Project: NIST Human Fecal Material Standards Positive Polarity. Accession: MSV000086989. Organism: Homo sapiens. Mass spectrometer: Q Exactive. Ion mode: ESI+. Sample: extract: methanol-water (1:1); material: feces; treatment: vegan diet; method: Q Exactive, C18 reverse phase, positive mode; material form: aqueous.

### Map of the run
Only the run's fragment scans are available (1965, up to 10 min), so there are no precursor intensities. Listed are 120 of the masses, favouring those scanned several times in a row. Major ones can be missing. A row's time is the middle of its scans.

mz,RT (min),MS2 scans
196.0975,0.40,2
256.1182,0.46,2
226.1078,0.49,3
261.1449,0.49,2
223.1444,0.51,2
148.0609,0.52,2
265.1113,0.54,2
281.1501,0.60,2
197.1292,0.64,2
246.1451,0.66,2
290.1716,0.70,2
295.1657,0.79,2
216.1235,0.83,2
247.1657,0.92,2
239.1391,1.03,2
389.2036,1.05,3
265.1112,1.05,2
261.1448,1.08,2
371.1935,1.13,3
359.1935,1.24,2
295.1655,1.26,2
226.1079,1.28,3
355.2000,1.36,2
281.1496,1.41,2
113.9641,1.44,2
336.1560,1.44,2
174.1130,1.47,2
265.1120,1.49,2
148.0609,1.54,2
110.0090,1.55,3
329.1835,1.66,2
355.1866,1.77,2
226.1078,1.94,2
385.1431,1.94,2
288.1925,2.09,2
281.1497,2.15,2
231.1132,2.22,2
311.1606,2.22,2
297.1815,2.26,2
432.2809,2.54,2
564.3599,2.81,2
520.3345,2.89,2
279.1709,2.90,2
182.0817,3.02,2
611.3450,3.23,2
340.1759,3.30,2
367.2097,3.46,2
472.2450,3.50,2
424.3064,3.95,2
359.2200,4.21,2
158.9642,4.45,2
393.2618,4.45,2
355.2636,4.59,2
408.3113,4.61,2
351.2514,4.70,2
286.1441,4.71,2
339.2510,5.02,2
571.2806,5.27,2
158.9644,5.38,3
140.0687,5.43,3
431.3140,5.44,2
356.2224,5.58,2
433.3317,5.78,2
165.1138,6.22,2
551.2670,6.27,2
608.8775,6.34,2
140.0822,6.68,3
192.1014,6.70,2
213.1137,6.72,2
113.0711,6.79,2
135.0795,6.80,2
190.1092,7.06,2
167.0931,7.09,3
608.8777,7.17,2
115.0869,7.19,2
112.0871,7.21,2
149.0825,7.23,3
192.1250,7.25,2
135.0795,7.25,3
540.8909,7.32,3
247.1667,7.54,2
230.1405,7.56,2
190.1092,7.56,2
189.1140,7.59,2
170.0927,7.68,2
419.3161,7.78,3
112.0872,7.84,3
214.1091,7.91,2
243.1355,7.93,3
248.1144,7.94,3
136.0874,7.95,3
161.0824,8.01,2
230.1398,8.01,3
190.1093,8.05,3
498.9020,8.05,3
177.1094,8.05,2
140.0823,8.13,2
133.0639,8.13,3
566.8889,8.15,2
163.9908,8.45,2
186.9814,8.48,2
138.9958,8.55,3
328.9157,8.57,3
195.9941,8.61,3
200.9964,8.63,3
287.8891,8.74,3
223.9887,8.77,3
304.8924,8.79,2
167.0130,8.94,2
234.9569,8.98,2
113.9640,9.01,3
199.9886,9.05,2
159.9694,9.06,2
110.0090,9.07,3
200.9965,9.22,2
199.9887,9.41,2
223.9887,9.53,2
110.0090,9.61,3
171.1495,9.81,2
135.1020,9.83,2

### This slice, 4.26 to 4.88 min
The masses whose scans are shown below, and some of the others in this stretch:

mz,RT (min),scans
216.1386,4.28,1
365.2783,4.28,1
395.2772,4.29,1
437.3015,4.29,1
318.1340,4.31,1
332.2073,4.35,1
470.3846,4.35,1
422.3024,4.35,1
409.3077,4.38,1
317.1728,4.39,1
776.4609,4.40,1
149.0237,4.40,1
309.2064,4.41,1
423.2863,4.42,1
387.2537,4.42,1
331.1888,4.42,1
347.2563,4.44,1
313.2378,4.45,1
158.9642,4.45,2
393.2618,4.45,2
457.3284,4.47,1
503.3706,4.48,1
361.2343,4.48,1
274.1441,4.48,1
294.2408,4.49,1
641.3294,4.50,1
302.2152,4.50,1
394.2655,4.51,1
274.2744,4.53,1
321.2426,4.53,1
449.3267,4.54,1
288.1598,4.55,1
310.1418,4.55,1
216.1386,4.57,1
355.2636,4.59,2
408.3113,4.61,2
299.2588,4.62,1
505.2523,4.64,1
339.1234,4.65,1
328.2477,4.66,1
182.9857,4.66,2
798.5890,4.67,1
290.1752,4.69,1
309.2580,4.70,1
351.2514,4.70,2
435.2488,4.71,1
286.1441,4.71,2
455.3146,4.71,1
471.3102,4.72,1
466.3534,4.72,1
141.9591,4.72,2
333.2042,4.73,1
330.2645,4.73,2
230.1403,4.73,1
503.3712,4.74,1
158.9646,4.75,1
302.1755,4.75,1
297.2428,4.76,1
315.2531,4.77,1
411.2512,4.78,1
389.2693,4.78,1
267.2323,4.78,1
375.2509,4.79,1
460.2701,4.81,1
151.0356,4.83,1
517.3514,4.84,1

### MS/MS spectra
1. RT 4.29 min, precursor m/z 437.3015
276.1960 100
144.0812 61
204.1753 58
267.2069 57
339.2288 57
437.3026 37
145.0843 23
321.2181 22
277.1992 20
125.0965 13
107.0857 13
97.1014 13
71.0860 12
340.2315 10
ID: Likely formula C24H40N2O5 ([M+H]+, ion C24H41N2O5+).
Annotated peaks:
- m/z 71.0860 C5H11+
- m/z 97.1014 C7H13+
- m/z 107.0857 C8H11+
- m/z 125.0965 C8H13O+
- m/z 144.0812 C10H10N+
- m/z 204.1753 C14H22N+
- m/z 267.2069 C15H27N2O2+ (loss of C9H14O3)
- m/z 276.1960 C17H26NO2+ (loss of C7H15NO3)
- m/z 321.2181 C18H29N2O3+ (loss of C6H12O2)
- m/z 339.2288 C18H31N2O4+ (loss of C6H10O)
- m/z 437.3026 C24H41N2O5+ precursor

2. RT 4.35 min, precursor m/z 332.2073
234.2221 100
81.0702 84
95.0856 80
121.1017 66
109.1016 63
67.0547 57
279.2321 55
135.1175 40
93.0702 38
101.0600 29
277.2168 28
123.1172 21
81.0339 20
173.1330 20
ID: Best ion formula, uncertain: C16H30NO6+. This spectrum alone may not be enough to confirm it.
Annotated peaks:
- m/z 67.0547 C5H7+
- m/z 81.0339 C5H5O+
- m/z 81.0702 C6H9+
- m/z 93.0702 C7H9+
- m/z 95.0856 C7H11+
- m/z 101.0600 C5H9O2+
- m/z 109.1016 C8H13+
- m/z 121.1017 C9H13+
- m/z 123.1172 C9H15+
- m/z 135.1175 C10H15+ (loss of C6H15NO6)
- m/z 173.1330 C13H17+

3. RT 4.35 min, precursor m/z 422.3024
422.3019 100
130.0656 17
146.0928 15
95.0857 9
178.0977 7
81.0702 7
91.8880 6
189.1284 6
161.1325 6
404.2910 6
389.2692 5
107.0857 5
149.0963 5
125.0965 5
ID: Best ion formula, uncertain: C23H40N3O4+. This scan alone may not settle the call.
Annotated peaks:
- m/z 81.0702 C6H9+
- m/z 95.0857 C7H11+
- m/z 107.0857 C8H11+
- m/z 125.0965 C8H13O+
- m/z 130.0656 C9H8N+
- m/z 146.0928 C5H12N3O2+
- m/z 149.0963 C10H13O+
- m/z 161.1325 C12H17+
- m/z 178.0977 C9H12N3O+
- m/z 189.1284 C13H17O+
- m/z 389.2692 C22H35N3O3+•
- m/z 404.2910 C23H38N3O3+ (loss of H2O)
- m/z 422.3019 C23H40N3O4+ precursor

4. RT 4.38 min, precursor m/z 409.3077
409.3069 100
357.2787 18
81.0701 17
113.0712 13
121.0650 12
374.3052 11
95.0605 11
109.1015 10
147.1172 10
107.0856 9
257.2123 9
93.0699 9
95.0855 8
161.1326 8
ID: Low-mass fragments fit 161.1326 C12H17+, 147.1172 C11H15+, 121.0650 C8H9O+, 113.0712 C5H9N2O+, 109.1015 C8H13+, 107.0856 C8H11+, 95.0855 C7H11+, 95.0605 C5H7N2+, 93.0699 C7H9+, 81.0701 C6H9+.

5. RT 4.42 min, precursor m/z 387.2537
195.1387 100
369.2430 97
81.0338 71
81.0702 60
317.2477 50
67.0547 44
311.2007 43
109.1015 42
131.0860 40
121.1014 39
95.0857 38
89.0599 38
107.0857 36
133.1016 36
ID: Likely formula C24H34O4 ([M+H]+, ion C24H35O4+).
Annotated peaks:
- m/z 67.0547 C5H7+
- m/z 81.0338 C5H5O+
- m/z 81.0702 C6H9+
- m/z 95.0857 C7H11+
- m/z 107.0857 C8H11+
- m/z 109.1015 C8H13+
- m/z 121.1014 C9H13+
- m/z 131.0860 C10H11+
- m/z 133.1016 C10H13+
- m/z 195.1387 C12H19O2+ (loss of C12H16O2)
- m/z 311.2007 C21H27O2+ (loss of C3H8O2)
- m/z 317.2477 C21H33O2+ (loss of C3H2O2)
- m/z 369.2430 C24H33O3+ (loss of H2O)

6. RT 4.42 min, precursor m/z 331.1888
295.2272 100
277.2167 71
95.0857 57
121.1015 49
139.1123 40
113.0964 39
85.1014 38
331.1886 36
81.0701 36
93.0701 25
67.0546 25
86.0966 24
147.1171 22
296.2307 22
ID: Low-mass fragments fit 147.1171 C11H15+, 139.1123 C9H15O+, 121.1015 C9H13+, 113.0964 C7H13O+, 95.0857 C7H11+, 93.0701 C7H9+, 86.0966 C5H12N+, 85.1014 C6H13+, 81.0701 C6H9+, 67.0546 C5H7+. Often a marker: 86.0966 (leucine or isoleucine immonium); isomers are possible.

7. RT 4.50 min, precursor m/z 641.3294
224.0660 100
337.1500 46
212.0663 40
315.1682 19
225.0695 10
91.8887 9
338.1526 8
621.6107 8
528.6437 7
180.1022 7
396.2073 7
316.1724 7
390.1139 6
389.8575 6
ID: No annotation.

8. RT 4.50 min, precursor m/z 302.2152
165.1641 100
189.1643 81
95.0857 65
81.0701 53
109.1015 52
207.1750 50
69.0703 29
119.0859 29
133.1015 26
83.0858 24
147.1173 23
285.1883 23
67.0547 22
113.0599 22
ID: Best ion formula, uncertain: C16H32NO2S+.
Annotated peaks:
- m/z 67.0547 C5H7+
- m/z 69.0703 C5H9+
- m/z 81.0701 C6H9+
- m/z 83.0858 C6H11+
- m/z 95.0857 C7H11+
- m/z 109.1015 C8H13+ (loss of C8H19NO2S)
- m/z 113.0599 C6H9O2+ (loss of C10H23NS)
- m/z 119.0859 C9H11+
- m/z 133.1015 C10H13+
- m/z 147.1173 C11H15+
- m/z 165.1641 C12H21+ (loss of C4H11NO2S)
- m/z 189.1643 C14H21+
- m/z 207.1750 C14H23O+
- m/z 285.1883 C16H29O2S+ (loss of NH3)

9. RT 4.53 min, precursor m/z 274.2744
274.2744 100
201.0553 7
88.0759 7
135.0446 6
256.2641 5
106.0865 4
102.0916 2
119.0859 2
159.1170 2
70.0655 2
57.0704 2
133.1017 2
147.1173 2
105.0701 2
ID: Best ion formula, uncertain: C16H36NO2+.
Annotated peaks:
- m/z 57.0704 C4H9+
- m/z 70.0655 C4H8N+
- m/z 88.0759 C4H10NO+ (loss of C12H26O)
- m/z 102.0916 C5H12NO+ (loss of C11H24O)
- m/z 106.0865 C4H12NO2+ (loss of C12H24)
- m/z 256.2641 C16H34NO+ (loss of H2O)
- m/z 274.2744 C16H36NO2+ precursor

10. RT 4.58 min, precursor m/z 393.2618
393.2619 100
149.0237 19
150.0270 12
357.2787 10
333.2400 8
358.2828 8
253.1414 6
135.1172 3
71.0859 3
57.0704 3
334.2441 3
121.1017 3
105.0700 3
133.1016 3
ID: Ion formula C21H38NaO5+; adduct and structure open. This scan alone may not settle the call.

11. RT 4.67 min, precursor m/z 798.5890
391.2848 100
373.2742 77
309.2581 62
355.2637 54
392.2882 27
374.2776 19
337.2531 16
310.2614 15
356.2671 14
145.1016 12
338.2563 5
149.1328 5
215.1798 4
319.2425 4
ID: [2M+NH4]+ of C24H38O4; a weak lead is 12-Ketolithocholic acid, CC(CCC(=O)O)C1CCC2C3CCC4CC(O)CCC4(C)C3CC(=O)C12C or something close to it. This ion alone may not settle the call.
Annotated peaks:
- m/z 145.1016 C11H13+
- m/z 149.1328 C11H17+
- m/z 215.1798 C16H23+
- m/z 309.2581 C23H33+
- m/z 319.2425 C24H31+
- m/z 337.2531 C24H33O+
- m/z 355.2637 C24H35O2+
- m/z 373.2742 C24H37O3+
- m/z 391.2848 C24H39O4+

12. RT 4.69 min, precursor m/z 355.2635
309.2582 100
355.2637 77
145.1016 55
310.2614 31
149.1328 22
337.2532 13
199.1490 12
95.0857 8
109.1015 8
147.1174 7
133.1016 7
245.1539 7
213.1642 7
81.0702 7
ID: Comes out with scan 11, and the two masses fit one molecule, C24H38O4, as [2M+NH4]+ there and [M+H-2H2O]+ here. [M+H-2H2O]+ of C24H38O4, probably 12-Ketolithocholic acid, CC(CCC(=O)O)C1CCC2C3CCC4CC(O)CCC4(C)C3CC(=O)C12C.
Annotated peaks:
- m/z 81.0702 C6H9+
- m/z 95.0857 C7H11+
- m/z 109.1015 C8H13+
- m/z 133.1016 C10H13+
- m/z 145.1016 C11H13+
- m/z 147.1174 C11H15+
- m/z 149.1328 C11H17+
- m/z 199.1490 C15H19+ (loss of C9H16O2)
- m/z 213.1642 C16H21+ (loss of C8H14O2)
- m/z 245.1539 C16H21O2+ (loss of C8H14)
- m/z 309.2582 C23H33+ (loss of CH2O2)
- m/z 337.2532 C24H33O+ (loss of H2O)
- m/z 355.2637 C24H35O2+ precursor
Structure candidates for C24H38O4 [M+H-2H2O]+, most likely first:
- 12-Ketolithocholic acid, CC(CCC(=O)O)C1CCC2C3CCC4CC(O)CCC4(C)C3CC(=O)C12C, p=71%
- none of these, p=29%

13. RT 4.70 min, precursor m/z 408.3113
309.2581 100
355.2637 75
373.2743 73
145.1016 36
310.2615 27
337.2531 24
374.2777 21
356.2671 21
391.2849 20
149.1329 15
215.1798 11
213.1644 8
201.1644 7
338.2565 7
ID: Comes out with scan 12, and the two masses fit one molecule, C24H38O4, as [M+H-2H2O]+ there and [M+NH4]+ here. C24H38O4, [M+NH4]+: 12-Ketolithocholic acid or an isomer (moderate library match). CC(CCC(=O)O)C1CCC2C3CCC4CC(O)CCC4(C)C3CC(=O)C12C.
Annotated peaks:
- m/z 145.1016 C11H13+
- m/z 149.1329 C11H17+
- m/z 201.1644 C15H21+
- m/z 213.1644 C16H21+
- m/z 215.1798 C16H23+ (loss of C8H19NO4)
- m/z 309.2581 C23H33+
- m/z 337.2531 C24H33O+
- m/z 355.2637 C24H35O2+ (loss of 2 H2O + NH3)
- m/z 373.2743 C24H37O3+ (loss of H2O + NH3)
- m/z 391.2849 C24H39O4+ (loss of NH3)

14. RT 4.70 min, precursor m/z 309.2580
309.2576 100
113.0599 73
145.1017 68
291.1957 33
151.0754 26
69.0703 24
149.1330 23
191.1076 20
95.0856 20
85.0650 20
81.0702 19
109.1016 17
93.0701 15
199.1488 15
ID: Ion formula C23H33+; adduct and structure open. May be an in-source fragment.
Annotated peaks:
- m/z 69.0703 C5H9+
- m/z 81.0702 C6H9+
- m/z 93.0701 C7H9+
- m/z 95.0856 C7H11+
- m/z 109.1016 C8H13+
- m/z 145.1017 C11H13+ (loss of C12H20)
- m/z 149.1330 C11H17+ (loss of C12H16)
- m/z 199.1488 C15H19+ (loss of C8H14)
- m/z 309.2576 C23H33+ precursor

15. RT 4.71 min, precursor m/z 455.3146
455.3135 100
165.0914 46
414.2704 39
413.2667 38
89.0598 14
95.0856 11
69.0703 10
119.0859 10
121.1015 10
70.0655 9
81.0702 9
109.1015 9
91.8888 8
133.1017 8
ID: Low-mass fragments fit 165.0914 C10H13O2+, 133.1017 C10H13+, 121.1015 C9H13+, 119.0859 C9H11+, 109.1015 C8H13+, 95.0856 C7H11+, 89.0598 C4H9O2+, 81.0702 C6H9+, 70.0655 C4H8N+, 69.0703 C5H9+. Often a marker: 89.0598 (polyethylene glycol unit), 70.0655 (proline immonium); isomers are possible.

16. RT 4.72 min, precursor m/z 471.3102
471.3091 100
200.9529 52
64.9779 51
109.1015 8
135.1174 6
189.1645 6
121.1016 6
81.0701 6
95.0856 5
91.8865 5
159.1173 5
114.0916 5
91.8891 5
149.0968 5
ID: Ion formula C27H44NaO5+; adduct and structure open. This ion alone may not settle the call. Much of the strong signal is not assigned to this ion.

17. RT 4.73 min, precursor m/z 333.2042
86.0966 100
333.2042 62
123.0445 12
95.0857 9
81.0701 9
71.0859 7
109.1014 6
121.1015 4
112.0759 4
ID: Low-mass fragments fit 123.0445 C7H7O2+, 109.1014 C8H13+, 95.0857 C7H11+, 86.0966 C5H12N+, 81.0701 C6H9+, 71.0859 C5H11+. Often a marker: 86.0966 (leucine or isoleucine immonium); isomers are possible.

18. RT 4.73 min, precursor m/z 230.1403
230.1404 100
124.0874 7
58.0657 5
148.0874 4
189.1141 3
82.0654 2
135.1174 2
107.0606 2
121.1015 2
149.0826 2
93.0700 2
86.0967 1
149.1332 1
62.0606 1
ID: Best ion formula, uncertain: C12H16N5+.
Annotated peaks:
- m/z 58.0657 C3H8N+ (loss of C9H8N4)
- m/z 82.0654 C5H8N+ (loss of C7H8N4)
- m/z 86.0967 C5H12N+ (loss of C7H4N4)
- m/z 93.0700 C7H9+ (loss of C5H7N5)
- m/z 107.0606 C6H7N2+ (loss of C6H9N3)
- m/z 121.1015 C9H13+ (loss of C3H3N5)
- m/z 124.0874 C6H10N3+ (loss of C6H6N2)
- m/z 148.0874 C8H10N3+ (loss of C4H6N2)
- m/z 149.0826 C7H9N4+ (loss of C5H7N)
- m/z 189.1141 C10H13N4+ (loss of C2H3N)
- m/z 230.1404 C12H16N5+ precursor

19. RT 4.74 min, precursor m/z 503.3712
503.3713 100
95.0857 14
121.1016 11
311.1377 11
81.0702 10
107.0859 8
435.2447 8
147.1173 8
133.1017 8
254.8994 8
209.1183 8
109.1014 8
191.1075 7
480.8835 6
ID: Best ion formula, uncertain: C29H52NaO5+. This spectrum alone may not be enough to confirm it.
Annotated peaks:
- m/z 81.0702 C6H9+
- m/z 95.0857 C7H11+
- m/z 107.0859 C8H11+
- m/z 109.1014 C8H13+
- m/z 121.1016 C9H13+
- m/z 133.1017 C10H13+
- m/z 147.1173 C11H15+
- m/z 191.1075 C12H15O2+
- m/z 209.1183 C12H17O3+
- m/z 503.3713 C29H52NaO5+ precursor

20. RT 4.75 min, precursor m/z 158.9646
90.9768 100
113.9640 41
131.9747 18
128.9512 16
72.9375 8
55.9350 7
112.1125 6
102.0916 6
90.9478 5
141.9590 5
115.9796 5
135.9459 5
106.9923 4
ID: Reads as salt cluster ion. This scan alone may not settle the call.

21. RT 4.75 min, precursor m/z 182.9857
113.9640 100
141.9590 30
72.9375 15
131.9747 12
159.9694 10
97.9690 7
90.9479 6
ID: Reads as inorganic or metal-containing ion.

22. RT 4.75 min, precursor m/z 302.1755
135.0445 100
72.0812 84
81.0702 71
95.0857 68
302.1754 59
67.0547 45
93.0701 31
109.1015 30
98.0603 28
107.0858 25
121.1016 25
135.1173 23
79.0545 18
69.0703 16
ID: [M+H]+ of C18H23NO3; best candidate, uncertain: Piperamide-C7:1, O=C(CCCCC=Cc1ccc2c(c1)OCO2)N1CCCC1.
Annotated peaks:
- m/z 67.0547 C5H7+
- m/z 69.0703 C5H9+
- m/z 72.0812 C4H10N+
- m/z 79.0545 C6H7+
- m/z 81.0702 C6H9+
- m/z 93.0701 C7H9+
- m/z 95.0857 C7H11+
- m/z 98.0603 C5H8NO+
- m/z 107.0858 C8H11+ (loss of C10H13NO3)
- m/z 109.1015 C8H13+ (loss of C10H11NO3)
- m/z 121.1016 C9H13+ (loss of C9H11NO3)
- m/z 135.0445 C8H7O2+ (loss of C10H17NO)
- m/z 135.1173 C10H15+ (loss of C8H9NO3)
- m/z 302.1754 C18H24NO3+ precursor
Structure candidates for C18H23NO3 [M+H]+, most likely first:
- Piperamide-C7:1, O=C(CCCCC=Cc1ccc2c(c1)OCO2)N1CCCC1, p=70%
- none of these, p=30%

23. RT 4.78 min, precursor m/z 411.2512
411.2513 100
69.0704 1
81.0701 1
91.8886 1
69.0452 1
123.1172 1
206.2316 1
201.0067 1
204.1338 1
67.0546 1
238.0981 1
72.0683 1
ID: Best ion formula, uncertain: C24H36NaO4+. This scan alone may not settle the call.

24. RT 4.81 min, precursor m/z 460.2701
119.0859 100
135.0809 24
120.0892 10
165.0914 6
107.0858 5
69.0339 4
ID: Low-mass fragments fit 165.0914 C10H13O2+, 135.0809 C9H11O+, 119.0859 C9H11+, 107.0858 C8H11+. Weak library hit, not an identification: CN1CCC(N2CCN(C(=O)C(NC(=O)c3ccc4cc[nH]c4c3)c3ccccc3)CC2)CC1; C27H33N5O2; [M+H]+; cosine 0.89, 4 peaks.

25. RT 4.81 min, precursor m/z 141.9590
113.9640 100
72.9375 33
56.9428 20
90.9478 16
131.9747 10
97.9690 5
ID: Reads as inorganic or metal-containing ion.

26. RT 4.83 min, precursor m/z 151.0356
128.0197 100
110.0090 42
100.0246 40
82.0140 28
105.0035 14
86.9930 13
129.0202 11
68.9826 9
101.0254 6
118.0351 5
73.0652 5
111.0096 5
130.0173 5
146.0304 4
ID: Reads as magnesium adduct ion (MgC5H7N2O2+).

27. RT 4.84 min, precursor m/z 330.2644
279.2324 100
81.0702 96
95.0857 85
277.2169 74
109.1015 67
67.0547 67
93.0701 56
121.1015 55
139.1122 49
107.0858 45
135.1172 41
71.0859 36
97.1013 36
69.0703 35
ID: Ion formula C18H36NO4+; adduct and structure open.
Annotated peaks:
- m/z 67.0547 C5H7+
- m/z 69.0703 C5H9+
- m/z 71.0859 C5H11+
- m/z 81.0702 C6H9+
- m/z 93.0701 C7H9+
- m/z 95.0857 C7H11+
- m/z 97.1013 C7H13+
- m/z 107.0858 C8H11+
- m/z 109.1015 C8H13+
- m/z 121.1015 C9H13+
- m/z 135.1172 C10H15+
- m/z 139.1122 C9H15O+ (loss of C9H21NO3)
- m/z 277.2169 C18H29O2+ (loss of 2 H2O + NH3)

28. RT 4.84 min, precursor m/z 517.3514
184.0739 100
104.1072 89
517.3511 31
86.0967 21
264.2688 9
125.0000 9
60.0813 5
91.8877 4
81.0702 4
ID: Low-mass fragments fit 104.1072 C5H14NO+, 86.0967 C5H12N+. Often a marker: 104.1072 (choline); isomers are possible.

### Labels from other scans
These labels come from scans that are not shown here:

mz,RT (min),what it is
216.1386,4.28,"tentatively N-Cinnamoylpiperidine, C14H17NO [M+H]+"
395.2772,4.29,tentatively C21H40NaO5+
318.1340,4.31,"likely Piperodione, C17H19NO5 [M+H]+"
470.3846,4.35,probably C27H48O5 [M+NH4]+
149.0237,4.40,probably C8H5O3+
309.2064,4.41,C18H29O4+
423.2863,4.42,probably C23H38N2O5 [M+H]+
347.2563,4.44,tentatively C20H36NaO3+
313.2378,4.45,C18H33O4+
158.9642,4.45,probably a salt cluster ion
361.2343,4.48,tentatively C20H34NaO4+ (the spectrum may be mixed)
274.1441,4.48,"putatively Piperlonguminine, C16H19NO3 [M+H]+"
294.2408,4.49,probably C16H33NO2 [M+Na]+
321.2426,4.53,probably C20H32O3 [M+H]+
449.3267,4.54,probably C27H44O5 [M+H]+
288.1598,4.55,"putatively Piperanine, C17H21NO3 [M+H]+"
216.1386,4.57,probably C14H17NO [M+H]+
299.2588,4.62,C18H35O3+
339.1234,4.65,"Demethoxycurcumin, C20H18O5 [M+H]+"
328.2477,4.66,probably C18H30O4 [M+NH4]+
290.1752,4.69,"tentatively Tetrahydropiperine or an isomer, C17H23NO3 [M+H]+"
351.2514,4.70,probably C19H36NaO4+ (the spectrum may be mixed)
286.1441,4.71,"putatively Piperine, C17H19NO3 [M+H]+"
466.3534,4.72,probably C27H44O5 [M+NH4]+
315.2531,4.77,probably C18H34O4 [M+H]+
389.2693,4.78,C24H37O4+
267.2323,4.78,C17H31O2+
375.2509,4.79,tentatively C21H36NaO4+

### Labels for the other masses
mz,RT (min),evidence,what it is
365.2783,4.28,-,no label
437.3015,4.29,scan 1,probably C24H40N2O5 [M+H]+
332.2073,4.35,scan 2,tentatively C16H30NO6+
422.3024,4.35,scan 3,tentatively C23H40N3O4+
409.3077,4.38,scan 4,no label
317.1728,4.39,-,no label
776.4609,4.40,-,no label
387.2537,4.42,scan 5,probably C24H34O4 [M+H]+
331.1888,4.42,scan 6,no label
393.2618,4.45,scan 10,probably C21H38NaO5+
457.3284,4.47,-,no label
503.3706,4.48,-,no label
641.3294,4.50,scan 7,no label
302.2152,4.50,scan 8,tentatively C16H32NO2S+
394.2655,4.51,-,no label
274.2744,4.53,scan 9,tentatively C16H36NO2+
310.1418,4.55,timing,probably [M+Na]+ of the molecule that gives 288.1598 (putatively Piperanine)
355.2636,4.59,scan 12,"likely 12-Ketolithocholic acid, C24H38O4 [M+H-2H2O]+"
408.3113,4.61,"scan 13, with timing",probably [M+NH4]+ of the molecule that gives 355.2636 (likely 12-Ketolithocholic acid)
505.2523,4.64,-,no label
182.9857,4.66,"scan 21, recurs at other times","probably an inorganic or metal-containing ion (perhaps background, or a peak's tail)"
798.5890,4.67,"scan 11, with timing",probably [2M+NH4]+ of the molecule that gives 355.2636 (likely 12-Ketolithocholic acid)
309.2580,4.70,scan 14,probably C23H33+
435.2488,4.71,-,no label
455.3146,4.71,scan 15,no label
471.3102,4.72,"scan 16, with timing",probably [M+Na]+ of the molecule that gives 466.3534 (C27H44O5)
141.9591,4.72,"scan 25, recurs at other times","probably an inorganic or metal-containing ion (perhaps background, or a peak's tail)"
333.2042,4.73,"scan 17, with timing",probably [M+Na]+ of the molecule that gives 328.2477 (C18H30O4)
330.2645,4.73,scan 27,C18H36NO4+
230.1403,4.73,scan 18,tentatively C12H16N5+
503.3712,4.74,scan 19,tentatively C29H52NaO5+
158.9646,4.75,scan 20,probably a salt cluster ion
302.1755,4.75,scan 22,"tentatively Piperamide-C7:1, C18H23NO3 [M+H]+"
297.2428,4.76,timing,probably [M+H-H2O]+ of the molecule that gives 315.2531 (C18H34O4)
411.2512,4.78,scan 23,tentatively C24H36NaO4+
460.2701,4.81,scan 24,no label
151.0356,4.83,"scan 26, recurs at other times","probably a magnesium adduct ion (perhaps background, or a peak's tail)"
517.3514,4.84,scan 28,no label

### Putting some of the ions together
- At 4.55 min, 2 masses probably come from one molecule, putatively Piperanine (C17H21NO3): 288.1598 [M+H]+ and 310.1418 [M+Na]+.
- At 4.59 min, 3 masses probably come from one molecule, likely 12-Ketolithocholic acid (C24H38O4): 355.2636 [M+H-2H2O]+, 408.3113 [M+NH4]+ and 798.5890 [2M+NH4]+.
- At 4.66 min, 2 masses probably come from one molecule, C18H30O4: 328.2477 [M+NH4]+ and 333.2042 [M+Na]+.
- At 4.72 min, 2 masses probably come from one molecule, C27H44O5: 466.3534 [M+NH4]+ and 471.3102 [M+Na]+.
- At 4.77 min, 2 masses probably come from one molecule, C18H34O4: 315.2531 [M+H]+ and 297.2428 [M+H-H2O]+.